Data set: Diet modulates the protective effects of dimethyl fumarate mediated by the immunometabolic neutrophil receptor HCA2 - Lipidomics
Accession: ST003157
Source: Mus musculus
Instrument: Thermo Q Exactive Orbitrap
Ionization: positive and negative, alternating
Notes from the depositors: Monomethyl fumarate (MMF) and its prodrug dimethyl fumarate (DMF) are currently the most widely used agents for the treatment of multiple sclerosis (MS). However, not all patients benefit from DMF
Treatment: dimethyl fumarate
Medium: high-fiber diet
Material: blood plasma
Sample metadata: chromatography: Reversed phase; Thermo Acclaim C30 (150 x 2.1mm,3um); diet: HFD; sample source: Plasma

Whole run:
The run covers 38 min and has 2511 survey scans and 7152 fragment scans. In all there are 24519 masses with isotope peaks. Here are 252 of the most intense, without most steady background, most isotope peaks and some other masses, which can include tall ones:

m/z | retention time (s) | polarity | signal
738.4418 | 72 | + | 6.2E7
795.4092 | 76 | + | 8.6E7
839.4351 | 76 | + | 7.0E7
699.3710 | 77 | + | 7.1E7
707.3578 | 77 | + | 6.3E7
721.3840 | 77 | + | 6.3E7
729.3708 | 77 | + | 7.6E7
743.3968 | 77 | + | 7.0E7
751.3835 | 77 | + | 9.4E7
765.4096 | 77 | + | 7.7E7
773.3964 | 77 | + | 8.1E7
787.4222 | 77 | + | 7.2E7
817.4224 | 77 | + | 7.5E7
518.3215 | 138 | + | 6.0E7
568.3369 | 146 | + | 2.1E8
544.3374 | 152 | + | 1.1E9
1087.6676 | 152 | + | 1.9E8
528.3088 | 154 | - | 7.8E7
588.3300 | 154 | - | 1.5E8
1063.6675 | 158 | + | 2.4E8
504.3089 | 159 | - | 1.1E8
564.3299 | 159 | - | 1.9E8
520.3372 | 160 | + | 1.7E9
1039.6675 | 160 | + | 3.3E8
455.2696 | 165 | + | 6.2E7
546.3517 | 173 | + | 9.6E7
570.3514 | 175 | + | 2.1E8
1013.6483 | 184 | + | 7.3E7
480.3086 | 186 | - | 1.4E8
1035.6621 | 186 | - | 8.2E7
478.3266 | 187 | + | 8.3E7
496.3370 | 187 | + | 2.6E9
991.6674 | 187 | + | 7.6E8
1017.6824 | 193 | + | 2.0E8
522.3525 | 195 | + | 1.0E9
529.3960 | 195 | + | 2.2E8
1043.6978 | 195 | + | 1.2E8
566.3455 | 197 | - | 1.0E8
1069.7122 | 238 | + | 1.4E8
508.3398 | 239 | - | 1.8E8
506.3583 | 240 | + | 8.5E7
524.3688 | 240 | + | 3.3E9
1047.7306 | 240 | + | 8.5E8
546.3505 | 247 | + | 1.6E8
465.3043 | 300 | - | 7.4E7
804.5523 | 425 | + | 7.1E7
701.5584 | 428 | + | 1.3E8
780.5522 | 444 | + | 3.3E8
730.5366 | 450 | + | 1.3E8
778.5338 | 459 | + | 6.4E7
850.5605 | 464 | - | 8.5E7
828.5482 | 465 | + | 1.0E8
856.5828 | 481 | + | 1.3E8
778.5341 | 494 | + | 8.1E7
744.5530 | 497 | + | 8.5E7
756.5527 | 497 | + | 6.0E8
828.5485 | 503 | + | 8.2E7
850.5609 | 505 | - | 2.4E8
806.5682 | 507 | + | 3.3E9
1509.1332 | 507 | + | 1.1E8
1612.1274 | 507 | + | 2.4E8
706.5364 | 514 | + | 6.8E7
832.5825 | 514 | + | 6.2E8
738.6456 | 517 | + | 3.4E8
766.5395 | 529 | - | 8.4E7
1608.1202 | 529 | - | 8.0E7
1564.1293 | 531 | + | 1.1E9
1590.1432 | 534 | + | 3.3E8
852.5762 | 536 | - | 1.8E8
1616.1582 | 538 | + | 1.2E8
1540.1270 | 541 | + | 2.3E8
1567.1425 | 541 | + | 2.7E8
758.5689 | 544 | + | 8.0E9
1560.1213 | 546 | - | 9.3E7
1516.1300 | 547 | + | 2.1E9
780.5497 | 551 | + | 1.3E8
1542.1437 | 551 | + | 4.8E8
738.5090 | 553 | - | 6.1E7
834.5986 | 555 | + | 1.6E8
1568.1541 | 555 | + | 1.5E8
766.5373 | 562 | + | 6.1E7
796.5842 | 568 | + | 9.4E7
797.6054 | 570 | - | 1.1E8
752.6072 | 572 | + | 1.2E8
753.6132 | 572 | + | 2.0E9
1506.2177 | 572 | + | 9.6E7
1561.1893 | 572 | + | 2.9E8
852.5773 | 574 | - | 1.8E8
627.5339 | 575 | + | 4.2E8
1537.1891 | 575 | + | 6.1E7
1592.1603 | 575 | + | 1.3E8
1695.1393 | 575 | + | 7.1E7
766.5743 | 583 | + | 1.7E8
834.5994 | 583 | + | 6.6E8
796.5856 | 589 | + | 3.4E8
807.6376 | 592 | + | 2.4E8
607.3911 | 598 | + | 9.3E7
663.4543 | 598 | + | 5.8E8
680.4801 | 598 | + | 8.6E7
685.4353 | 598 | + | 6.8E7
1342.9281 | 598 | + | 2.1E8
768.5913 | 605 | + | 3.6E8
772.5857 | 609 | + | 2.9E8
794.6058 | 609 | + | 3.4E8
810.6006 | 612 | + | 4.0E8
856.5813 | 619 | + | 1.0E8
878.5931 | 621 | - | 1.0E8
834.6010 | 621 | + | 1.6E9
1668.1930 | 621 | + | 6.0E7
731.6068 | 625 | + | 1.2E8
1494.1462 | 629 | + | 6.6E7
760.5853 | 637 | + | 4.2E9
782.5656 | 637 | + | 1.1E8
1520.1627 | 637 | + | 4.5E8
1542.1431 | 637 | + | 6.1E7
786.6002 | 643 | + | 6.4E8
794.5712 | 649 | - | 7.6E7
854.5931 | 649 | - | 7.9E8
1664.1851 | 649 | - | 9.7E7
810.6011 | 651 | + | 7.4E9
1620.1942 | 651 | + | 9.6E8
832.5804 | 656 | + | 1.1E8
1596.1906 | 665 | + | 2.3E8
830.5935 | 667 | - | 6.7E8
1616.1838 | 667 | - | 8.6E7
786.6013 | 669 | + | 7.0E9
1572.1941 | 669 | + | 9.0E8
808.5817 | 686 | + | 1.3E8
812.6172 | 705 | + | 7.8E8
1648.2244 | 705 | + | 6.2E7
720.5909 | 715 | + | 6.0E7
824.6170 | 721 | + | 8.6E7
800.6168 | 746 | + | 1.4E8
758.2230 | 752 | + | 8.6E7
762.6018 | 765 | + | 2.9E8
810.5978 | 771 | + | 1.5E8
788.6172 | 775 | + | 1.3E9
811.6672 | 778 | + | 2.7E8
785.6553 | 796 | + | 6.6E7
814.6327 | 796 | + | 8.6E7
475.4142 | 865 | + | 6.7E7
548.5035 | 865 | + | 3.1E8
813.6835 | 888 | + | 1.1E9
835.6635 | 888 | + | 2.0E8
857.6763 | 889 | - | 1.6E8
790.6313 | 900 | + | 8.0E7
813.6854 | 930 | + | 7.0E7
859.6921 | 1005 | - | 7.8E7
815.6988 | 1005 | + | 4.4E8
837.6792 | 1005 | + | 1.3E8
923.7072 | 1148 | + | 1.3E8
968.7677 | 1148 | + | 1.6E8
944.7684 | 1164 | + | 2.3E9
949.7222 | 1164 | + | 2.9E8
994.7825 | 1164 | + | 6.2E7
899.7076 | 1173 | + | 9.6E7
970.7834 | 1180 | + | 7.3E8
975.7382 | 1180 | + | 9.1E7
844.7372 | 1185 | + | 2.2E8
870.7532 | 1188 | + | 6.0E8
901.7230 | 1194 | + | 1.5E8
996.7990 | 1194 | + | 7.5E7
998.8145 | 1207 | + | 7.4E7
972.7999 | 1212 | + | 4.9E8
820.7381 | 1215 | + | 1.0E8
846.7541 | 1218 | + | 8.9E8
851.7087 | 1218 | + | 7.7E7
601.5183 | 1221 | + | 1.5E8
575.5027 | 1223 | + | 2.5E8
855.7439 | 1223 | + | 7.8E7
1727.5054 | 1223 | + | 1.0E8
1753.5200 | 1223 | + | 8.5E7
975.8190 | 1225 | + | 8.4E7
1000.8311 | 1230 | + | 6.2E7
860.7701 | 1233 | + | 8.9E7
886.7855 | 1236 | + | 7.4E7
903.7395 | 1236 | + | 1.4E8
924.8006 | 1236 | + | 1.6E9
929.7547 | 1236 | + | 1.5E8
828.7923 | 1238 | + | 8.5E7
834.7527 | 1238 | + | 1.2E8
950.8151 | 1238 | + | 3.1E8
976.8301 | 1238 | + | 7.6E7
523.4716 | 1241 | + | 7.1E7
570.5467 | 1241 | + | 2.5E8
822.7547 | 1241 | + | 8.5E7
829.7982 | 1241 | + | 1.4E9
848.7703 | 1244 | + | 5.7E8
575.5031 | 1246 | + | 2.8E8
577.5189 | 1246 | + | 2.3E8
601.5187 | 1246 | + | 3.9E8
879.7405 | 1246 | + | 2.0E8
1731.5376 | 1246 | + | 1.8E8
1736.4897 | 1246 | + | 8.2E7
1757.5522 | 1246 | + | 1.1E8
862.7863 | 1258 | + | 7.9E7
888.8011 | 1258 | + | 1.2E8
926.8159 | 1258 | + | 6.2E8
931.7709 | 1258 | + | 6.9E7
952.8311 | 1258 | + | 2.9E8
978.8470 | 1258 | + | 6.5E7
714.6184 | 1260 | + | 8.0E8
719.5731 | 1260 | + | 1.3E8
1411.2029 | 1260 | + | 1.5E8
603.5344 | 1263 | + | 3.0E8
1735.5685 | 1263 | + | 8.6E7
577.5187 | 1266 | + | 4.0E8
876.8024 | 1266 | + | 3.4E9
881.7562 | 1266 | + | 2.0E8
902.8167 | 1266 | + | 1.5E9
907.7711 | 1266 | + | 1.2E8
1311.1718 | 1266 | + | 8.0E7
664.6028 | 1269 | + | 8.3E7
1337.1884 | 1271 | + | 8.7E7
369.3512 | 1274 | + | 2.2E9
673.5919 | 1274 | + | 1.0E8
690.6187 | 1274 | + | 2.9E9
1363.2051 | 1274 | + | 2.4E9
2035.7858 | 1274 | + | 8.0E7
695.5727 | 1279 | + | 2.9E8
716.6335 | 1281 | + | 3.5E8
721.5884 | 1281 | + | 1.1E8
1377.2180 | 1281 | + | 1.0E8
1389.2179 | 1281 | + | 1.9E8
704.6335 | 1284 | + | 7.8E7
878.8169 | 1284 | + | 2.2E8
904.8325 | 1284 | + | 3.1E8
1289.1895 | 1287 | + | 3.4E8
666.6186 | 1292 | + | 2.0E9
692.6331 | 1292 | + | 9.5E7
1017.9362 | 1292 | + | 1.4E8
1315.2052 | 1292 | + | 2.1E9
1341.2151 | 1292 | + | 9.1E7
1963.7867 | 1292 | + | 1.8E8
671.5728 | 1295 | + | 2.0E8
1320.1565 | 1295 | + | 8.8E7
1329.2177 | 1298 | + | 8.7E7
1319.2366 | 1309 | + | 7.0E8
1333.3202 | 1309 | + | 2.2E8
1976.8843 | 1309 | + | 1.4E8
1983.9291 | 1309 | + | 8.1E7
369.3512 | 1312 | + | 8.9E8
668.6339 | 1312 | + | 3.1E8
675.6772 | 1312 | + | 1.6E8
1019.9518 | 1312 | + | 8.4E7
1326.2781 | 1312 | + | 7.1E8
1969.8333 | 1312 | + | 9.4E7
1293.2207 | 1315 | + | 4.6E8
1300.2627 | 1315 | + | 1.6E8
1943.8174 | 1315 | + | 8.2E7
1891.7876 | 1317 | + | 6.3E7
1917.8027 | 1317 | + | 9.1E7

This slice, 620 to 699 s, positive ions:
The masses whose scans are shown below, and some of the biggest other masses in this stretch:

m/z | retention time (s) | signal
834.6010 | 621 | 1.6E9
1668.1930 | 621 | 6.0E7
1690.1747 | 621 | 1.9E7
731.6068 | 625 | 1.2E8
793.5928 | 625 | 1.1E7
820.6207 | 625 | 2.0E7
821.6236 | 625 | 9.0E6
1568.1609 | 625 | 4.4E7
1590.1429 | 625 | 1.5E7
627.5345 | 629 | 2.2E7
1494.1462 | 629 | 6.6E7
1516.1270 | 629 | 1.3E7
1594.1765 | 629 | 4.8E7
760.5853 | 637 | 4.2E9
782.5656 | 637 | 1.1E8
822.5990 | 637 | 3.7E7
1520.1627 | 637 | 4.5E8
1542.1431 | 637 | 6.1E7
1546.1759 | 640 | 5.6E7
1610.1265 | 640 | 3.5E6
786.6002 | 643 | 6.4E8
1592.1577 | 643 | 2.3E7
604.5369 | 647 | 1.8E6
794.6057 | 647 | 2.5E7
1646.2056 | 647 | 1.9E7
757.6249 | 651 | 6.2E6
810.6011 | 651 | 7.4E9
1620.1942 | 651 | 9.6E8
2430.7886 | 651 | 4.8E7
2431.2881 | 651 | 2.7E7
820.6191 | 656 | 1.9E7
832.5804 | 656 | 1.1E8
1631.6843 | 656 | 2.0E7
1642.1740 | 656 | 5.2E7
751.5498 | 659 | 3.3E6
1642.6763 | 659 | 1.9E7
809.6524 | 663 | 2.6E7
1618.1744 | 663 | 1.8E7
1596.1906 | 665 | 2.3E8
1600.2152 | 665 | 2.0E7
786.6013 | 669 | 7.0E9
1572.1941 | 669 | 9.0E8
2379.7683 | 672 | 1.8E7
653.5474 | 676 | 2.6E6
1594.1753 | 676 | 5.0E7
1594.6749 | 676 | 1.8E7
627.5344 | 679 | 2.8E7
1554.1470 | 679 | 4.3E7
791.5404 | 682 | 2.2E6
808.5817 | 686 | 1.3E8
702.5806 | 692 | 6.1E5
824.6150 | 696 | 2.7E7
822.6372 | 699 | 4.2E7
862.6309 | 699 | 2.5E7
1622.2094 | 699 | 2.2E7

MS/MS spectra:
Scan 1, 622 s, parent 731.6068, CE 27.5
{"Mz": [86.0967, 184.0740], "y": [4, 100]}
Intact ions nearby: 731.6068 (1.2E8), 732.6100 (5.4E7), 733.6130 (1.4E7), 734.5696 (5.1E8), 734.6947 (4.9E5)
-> Fragments are those of a sphingomyelin. Mass fits SM 36:1;O2, C41H83N2O6P, as [M+H]+.
Assigned peaks:
184.0740: C5H15NO4P+

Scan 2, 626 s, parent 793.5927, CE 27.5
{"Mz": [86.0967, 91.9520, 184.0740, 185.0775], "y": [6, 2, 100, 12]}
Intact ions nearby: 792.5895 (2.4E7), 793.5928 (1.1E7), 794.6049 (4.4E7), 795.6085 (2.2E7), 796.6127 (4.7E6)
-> Likely the lipid PC O-38:6 (C46H82NO7P, [M+H]+). The selected precursor is its M+1 isotope peak.

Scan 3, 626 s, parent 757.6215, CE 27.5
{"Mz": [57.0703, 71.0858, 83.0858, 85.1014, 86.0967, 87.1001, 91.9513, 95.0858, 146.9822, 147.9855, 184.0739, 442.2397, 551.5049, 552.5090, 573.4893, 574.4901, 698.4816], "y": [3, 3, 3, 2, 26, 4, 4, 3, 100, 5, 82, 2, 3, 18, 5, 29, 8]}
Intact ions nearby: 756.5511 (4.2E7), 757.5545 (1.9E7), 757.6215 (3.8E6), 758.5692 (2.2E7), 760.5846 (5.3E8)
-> The ion is C43H86N2O6P+. The spectrum may be mixed.

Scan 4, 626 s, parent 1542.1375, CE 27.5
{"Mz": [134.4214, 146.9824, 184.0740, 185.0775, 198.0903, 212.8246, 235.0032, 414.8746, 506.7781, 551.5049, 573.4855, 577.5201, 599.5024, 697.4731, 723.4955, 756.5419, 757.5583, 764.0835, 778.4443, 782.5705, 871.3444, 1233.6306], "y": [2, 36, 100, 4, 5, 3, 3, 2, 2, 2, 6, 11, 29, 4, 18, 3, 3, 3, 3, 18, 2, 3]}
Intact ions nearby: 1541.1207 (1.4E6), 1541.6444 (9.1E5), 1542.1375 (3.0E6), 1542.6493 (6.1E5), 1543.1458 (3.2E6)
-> Likely the lipid PC 34:1 (C42H82NO8P, [2M+Na]+). Another ion of the same compound would help confirm this.
Assigned peaks:
146.9824: C2H5NaO4P+

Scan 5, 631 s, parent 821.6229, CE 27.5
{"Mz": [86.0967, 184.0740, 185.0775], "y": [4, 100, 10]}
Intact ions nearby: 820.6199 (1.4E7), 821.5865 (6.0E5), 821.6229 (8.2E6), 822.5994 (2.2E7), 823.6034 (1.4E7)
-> Likely the lipid PC O-40:6 (C48H86NO7P, [M+H]+). The selected precursor is its M+1 isotope peak.

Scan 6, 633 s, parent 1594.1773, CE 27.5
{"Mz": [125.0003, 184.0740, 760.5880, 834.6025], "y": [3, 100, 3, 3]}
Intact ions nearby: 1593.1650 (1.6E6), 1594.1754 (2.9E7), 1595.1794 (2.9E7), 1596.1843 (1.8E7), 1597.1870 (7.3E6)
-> Likely the lipid PC 36:2 (C44H84NO8P, [2M+Na]+). Another ion of the same compound would help confirm this.

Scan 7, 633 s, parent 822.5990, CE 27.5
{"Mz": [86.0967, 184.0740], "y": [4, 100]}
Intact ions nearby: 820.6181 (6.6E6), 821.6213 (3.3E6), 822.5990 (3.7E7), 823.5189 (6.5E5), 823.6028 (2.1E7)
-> Ion formula probably C47H85NO8P+.
Assigned peaks:
86.0967: C5H12N+
184.0740: C5H15NO4P+

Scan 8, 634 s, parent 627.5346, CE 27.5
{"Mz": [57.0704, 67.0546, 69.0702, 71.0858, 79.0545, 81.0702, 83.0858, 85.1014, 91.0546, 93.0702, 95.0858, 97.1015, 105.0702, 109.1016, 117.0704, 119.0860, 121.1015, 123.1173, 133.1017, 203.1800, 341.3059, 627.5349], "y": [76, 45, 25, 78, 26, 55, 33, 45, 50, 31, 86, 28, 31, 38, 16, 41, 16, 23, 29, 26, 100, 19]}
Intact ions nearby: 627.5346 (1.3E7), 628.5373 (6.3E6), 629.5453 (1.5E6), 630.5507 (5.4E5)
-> Ion formula probably C41H71O4+.
Assigned peaks:
57.0704: C4H9+
67.0546: C5H7+
69.0702: C5H9+
71.0858: C5H11+
79.0545: C6H7+
81.0702: C6H9+
83.0858: C6H11+
85.1014: C6H13+
91.0546: C7H7+
93.0702: C7H9+
95.0858: C7H11+
97.1015: C7H13+
105.0702: C8H9+
109.1016: C8H13+
117.0704: C9H9+
119.0860: C9H11+
121.1015: C9H13+
123.1173: C9H15+
133.1017: C10H13+
203.1800: C15H23+
341.3059: C21H41O3+
627.5349: precursor

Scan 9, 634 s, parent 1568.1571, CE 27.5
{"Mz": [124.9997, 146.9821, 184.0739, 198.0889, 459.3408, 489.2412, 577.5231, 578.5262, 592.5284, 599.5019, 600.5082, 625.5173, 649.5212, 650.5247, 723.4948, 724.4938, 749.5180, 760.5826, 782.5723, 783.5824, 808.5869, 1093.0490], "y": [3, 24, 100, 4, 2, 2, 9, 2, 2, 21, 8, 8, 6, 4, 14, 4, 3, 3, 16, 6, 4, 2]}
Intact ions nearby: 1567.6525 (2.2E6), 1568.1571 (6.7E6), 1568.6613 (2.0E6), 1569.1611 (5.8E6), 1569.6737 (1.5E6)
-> A weak lead: PC 36:3, C44H82NO8P, [2M+H]+. Another ion of the same compound would help confirm this.
Assigned peaks:
184.0739: C5H15NO4P+
198.0889: C6H17NO4P+

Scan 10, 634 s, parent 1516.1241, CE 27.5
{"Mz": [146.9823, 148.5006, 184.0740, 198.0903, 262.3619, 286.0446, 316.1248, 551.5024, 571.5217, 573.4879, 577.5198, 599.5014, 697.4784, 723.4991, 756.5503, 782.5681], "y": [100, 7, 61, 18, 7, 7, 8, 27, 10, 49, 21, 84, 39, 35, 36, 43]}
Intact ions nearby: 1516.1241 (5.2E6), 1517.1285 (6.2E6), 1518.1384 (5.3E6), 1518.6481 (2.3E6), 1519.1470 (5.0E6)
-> Ion formula probably C84H161N2O16P2+. Another ion of the same compound would help confirm this. Much of the strong signal is not assigned to this ion.

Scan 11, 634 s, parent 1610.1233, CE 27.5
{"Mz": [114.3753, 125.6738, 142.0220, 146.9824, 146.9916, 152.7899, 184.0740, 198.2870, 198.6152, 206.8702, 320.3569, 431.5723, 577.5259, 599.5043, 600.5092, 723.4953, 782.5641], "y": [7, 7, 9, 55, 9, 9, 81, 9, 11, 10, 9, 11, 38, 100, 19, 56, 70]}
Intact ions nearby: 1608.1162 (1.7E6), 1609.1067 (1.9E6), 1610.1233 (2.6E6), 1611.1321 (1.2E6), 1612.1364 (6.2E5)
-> Ion formula probably C90H160N2NaO16P2+. Another ion of the same compound would help confirm this. Much of the strong signal is not assigned to this ion.

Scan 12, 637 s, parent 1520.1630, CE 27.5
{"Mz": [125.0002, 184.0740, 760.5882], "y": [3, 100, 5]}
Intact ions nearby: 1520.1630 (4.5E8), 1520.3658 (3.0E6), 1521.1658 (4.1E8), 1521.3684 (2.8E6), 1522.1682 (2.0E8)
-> Comes out with scan 4, and together they fit one molecule, C42H82NO8P, as [2M+Na]+ there and [2M+H]+ here. Likely the lipid PC 34:1 (C42H82NO8P, [2M+H]+). Another ion of the same compound would help confirm this.
Assigned peaks:
184.0740: C5H15NO4P+

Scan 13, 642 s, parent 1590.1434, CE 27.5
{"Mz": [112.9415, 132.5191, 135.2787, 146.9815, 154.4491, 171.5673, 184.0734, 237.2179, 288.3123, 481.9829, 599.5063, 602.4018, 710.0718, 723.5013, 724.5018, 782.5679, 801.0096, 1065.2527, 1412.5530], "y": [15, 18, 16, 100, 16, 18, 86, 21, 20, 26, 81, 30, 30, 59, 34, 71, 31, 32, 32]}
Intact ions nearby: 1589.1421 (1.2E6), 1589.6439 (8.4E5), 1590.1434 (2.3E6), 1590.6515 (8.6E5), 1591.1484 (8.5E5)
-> Appears at about the same time as scan 9, and the two masses fit one molecule, C44H82NO8P, as [2M+H]+ there and [2M+Na]+ here. The ion is then C88H164N2NaO16P2+.

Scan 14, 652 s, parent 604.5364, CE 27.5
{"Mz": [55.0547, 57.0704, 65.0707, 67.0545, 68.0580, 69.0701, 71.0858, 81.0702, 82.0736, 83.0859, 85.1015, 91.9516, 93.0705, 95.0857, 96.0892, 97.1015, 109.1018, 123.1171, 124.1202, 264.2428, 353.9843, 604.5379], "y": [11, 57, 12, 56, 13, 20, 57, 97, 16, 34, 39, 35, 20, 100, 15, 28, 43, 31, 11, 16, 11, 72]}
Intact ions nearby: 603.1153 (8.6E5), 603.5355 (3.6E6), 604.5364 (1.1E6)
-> Ion formula probably C39H71O4+.

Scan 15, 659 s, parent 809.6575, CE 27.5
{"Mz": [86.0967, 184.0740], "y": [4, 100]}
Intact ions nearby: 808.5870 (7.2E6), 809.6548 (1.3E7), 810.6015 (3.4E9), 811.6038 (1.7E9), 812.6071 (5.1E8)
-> Likely formula C47H89N2O6P ([M+H]+, ion C47H90N2O6P+).
Assigned peaks:
86.0967: C5H12N+
184.0740: C5H15NO4P+

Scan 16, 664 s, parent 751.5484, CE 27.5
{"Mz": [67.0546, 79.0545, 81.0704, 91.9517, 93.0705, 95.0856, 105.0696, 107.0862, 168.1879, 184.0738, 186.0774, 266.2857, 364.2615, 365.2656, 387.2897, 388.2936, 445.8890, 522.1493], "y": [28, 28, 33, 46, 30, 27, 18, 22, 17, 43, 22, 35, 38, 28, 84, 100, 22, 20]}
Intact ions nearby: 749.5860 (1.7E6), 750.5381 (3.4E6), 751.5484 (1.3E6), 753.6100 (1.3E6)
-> Low-mass fragments fit 107.0862 C8H11+, 95.0856 C7H11+, 93.0705 C7H9+, 81.0704 C6H9+, 79.0545 C6H7+, 67.0546 C5H7+.

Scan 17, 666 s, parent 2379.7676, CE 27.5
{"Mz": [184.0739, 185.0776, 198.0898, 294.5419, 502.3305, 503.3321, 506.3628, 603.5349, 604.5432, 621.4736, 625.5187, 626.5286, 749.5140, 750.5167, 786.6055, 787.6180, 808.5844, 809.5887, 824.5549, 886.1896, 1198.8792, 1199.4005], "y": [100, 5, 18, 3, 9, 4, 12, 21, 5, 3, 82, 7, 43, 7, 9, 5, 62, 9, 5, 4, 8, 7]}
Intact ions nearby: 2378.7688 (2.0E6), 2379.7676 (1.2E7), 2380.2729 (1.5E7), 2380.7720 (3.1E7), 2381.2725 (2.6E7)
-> Reads as multiply charged ion. Another ion of the same compound would help confirm this.

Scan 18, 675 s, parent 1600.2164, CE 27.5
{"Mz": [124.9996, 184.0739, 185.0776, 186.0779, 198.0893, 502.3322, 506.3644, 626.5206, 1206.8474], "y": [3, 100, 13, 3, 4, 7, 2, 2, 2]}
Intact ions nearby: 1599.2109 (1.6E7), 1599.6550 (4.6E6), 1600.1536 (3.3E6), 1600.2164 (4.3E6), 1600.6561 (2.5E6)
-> Ion formula probably C90H173N2O16P2+. The spectrum may be mixed.
Assigned peaks:
184.0739: C5H15NO4P+

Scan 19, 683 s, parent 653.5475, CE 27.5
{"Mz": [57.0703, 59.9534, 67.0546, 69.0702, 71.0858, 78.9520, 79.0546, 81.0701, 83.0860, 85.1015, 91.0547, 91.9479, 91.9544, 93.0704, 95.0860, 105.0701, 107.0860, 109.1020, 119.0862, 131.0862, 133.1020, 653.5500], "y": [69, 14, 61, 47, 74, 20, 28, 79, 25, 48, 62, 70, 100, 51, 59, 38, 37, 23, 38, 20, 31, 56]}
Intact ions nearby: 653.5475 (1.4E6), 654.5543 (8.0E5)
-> Low-mass fragments fit 133.1020 C10H13+, 131.0862 C10H11+, 119.0862 C9H11+, 109.1020 C8H13+, 107.0860 C8H11+, 105.0701 C8H9+, 95.0860 C7H11+, 93.0704 C7H9+, 91.0547 C7H7+, 85.1015 C6H13+, 83.0860 C6H11+, 81.0701 C6H9+, 79.0546 C6H7+, 71.0858 C5H11+, 69.0702 C5H9+, 67.0546 C5H7+, 57.0703 C4H9+.

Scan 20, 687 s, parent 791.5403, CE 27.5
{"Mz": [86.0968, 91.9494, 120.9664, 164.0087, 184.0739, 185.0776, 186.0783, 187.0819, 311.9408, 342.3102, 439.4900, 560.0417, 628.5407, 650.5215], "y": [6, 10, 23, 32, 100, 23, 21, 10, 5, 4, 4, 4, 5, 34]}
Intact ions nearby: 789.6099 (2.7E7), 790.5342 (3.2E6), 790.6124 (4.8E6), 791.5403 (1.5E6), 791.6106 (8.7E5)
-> Ion formula probably C43H78NNaO8P+. The selected precursor is its M+1 isotope peak.

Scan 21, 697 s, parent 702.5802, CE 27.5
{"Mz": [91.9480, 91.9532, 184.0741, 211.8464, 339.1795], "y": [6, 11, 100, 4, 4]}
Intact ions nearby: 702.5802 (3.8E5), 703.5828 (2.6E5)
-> Ion formula probably C40H81NO6P+.
Assigned peaks:
184.0741: C5H15NO4P+

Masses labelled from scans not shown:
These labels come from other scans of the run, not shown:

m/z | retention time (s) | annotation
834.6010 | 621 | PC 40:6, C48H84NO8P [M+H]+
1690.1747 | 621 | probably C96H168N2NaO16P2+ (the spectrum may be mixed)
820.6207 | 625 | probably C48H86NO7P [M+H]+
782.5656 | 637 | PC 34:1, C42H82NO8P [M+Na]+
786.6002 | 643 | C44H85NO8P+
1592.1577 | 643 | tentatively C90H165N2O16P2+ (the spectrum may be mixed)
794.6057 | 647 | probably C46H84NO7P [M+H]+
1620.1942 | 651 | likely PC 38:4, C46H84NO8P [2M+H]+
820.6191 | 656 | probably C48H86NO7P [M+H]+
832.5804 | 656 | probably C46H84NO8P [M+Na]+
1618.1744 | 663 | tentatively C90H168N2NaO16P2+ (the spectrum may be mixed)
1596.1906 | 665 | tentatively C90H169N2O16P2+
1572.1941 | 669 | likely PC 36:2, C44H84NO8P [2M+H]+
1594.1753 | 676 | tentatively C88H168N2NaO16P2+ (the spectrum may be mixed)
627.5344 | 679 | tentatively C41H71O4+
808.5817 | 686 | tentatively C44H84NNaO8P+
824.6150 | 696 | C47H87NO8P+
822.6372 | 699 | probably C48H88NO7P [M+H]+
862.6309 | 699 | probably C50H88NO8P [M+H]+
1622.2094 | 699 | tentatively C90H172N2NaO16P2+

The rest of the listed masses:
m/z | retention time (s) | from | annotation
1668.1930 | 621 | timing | probably [2M+H]+ of the molecule that gives 834.6010 (PC 40:6)
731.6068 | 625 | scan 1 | SM 36:1;O2, C41H83N2O6P [M+H]+
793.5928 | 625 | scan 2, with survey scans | probably an isotope peak of 792.5887
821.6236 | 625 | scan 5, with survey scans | probably an isotope peak of 820.6207
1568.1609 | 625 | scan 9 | tentatively PC 36:3, C44H82NO8P [2M+H]+
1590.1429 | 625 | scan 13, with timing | probably [2M+Na]+ of the molecule that gives 1568.1609 (tentatively PC 36:3)
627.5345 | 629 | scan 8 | tentatively C41H71O4+
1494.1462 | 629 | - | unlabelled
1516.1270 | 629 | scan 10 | tentatively C84H161N2O16P2+ (the spectrum may be mixed)
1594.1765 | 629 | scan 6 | likely PC 36:2, C44H84NO8P [2M+Na]+
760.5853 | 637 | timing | probably [M+H]+ of the molecule that gives 782.5656 (PC 34:1)
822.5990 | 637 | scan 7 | tentatively C47H85NO8P+
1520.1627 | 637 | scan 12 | likely PC 34:1, C42H82NO8P [2M+H]+
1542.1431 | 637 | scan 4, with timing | probably [2M+Na]+ of the molecule that gives 782.5656 (PC 34:1)
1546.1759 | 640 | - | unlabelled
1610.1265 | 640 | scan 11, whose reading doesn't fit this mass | unlabelled
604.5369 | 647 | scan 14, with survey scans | probably an isotope peak of 603.5355
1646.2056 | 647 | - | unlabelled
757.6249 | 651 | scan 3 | probably C43H86N2O6P+ (the spectrum may be mixed)
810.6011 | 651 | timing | probably [M+H]+ of the molecule that gives 1620.1942 (likely PC 38:4)
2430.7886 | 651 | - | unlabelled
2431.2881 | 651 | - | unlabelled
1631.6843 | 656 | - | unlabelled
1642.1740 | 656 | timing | probably [2M+Na]+ of the molecule that gives 832.5804 (C46H84NO8P)
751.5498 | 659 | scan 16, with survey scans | probably an isotope peak of 750.5412
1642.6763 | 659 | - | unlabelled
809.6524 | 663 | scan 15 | probably C47H89N2O6P [M+H]+
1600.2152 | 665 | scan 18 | tentatively C90H173N2O16P2+ (the spectrum may be mixed)
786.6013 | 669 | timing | probably [M+H]+ of the molecule that gives 1572.1941 (likely PC 36:2)
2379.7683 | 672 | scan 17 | probably a multiply charged ion
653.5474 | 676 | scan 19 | unlabelled
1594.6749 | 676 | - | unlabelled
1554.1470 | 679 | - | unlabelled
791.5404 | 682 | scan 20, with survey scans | probably an isotope peak of 790.5328
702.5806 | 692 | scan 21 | tentatively C40H81NO6P+

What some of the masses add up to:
- At 621 s, 2 masses probably come from one molecule, PC 40:6 (C48H84NO8P): 834.6010 [M+H]+ and 1668.1930 [2M+H]+.
- At 625 s, 2 masses probably come from one molecule, tentatively PC 36:3 (C44H82NO8P): 1568.1609 [2M+H]+ and 1590.1429 [2M+Na]+.
- At 637 s, 3 masses probably come from one molecule, PC 34:1 (C42H82NO8P): 782.5656 [M+Na]+, 760.5853 [M+H]+ and 1542.1431 [2M+Na]+.
- At 651 s, 2 masses probably come from one molecule, likely PC 38:4 (C46H84NO8P): 1620.1942 [2M+H]+ and 810.6011 [M+H]+.
- At 656 s, 2 masses probably come from one molecule, C46H84NO8P: 832.5804 [M+Na]+ and 1642.1740 [2M+Na]+.
- At 669 s, 2 masses probably come from one molecule, likely PC 36:2 (C44H84NO8P): 1572.1941 [2M+H]+ and 786.6013 [M+H]+.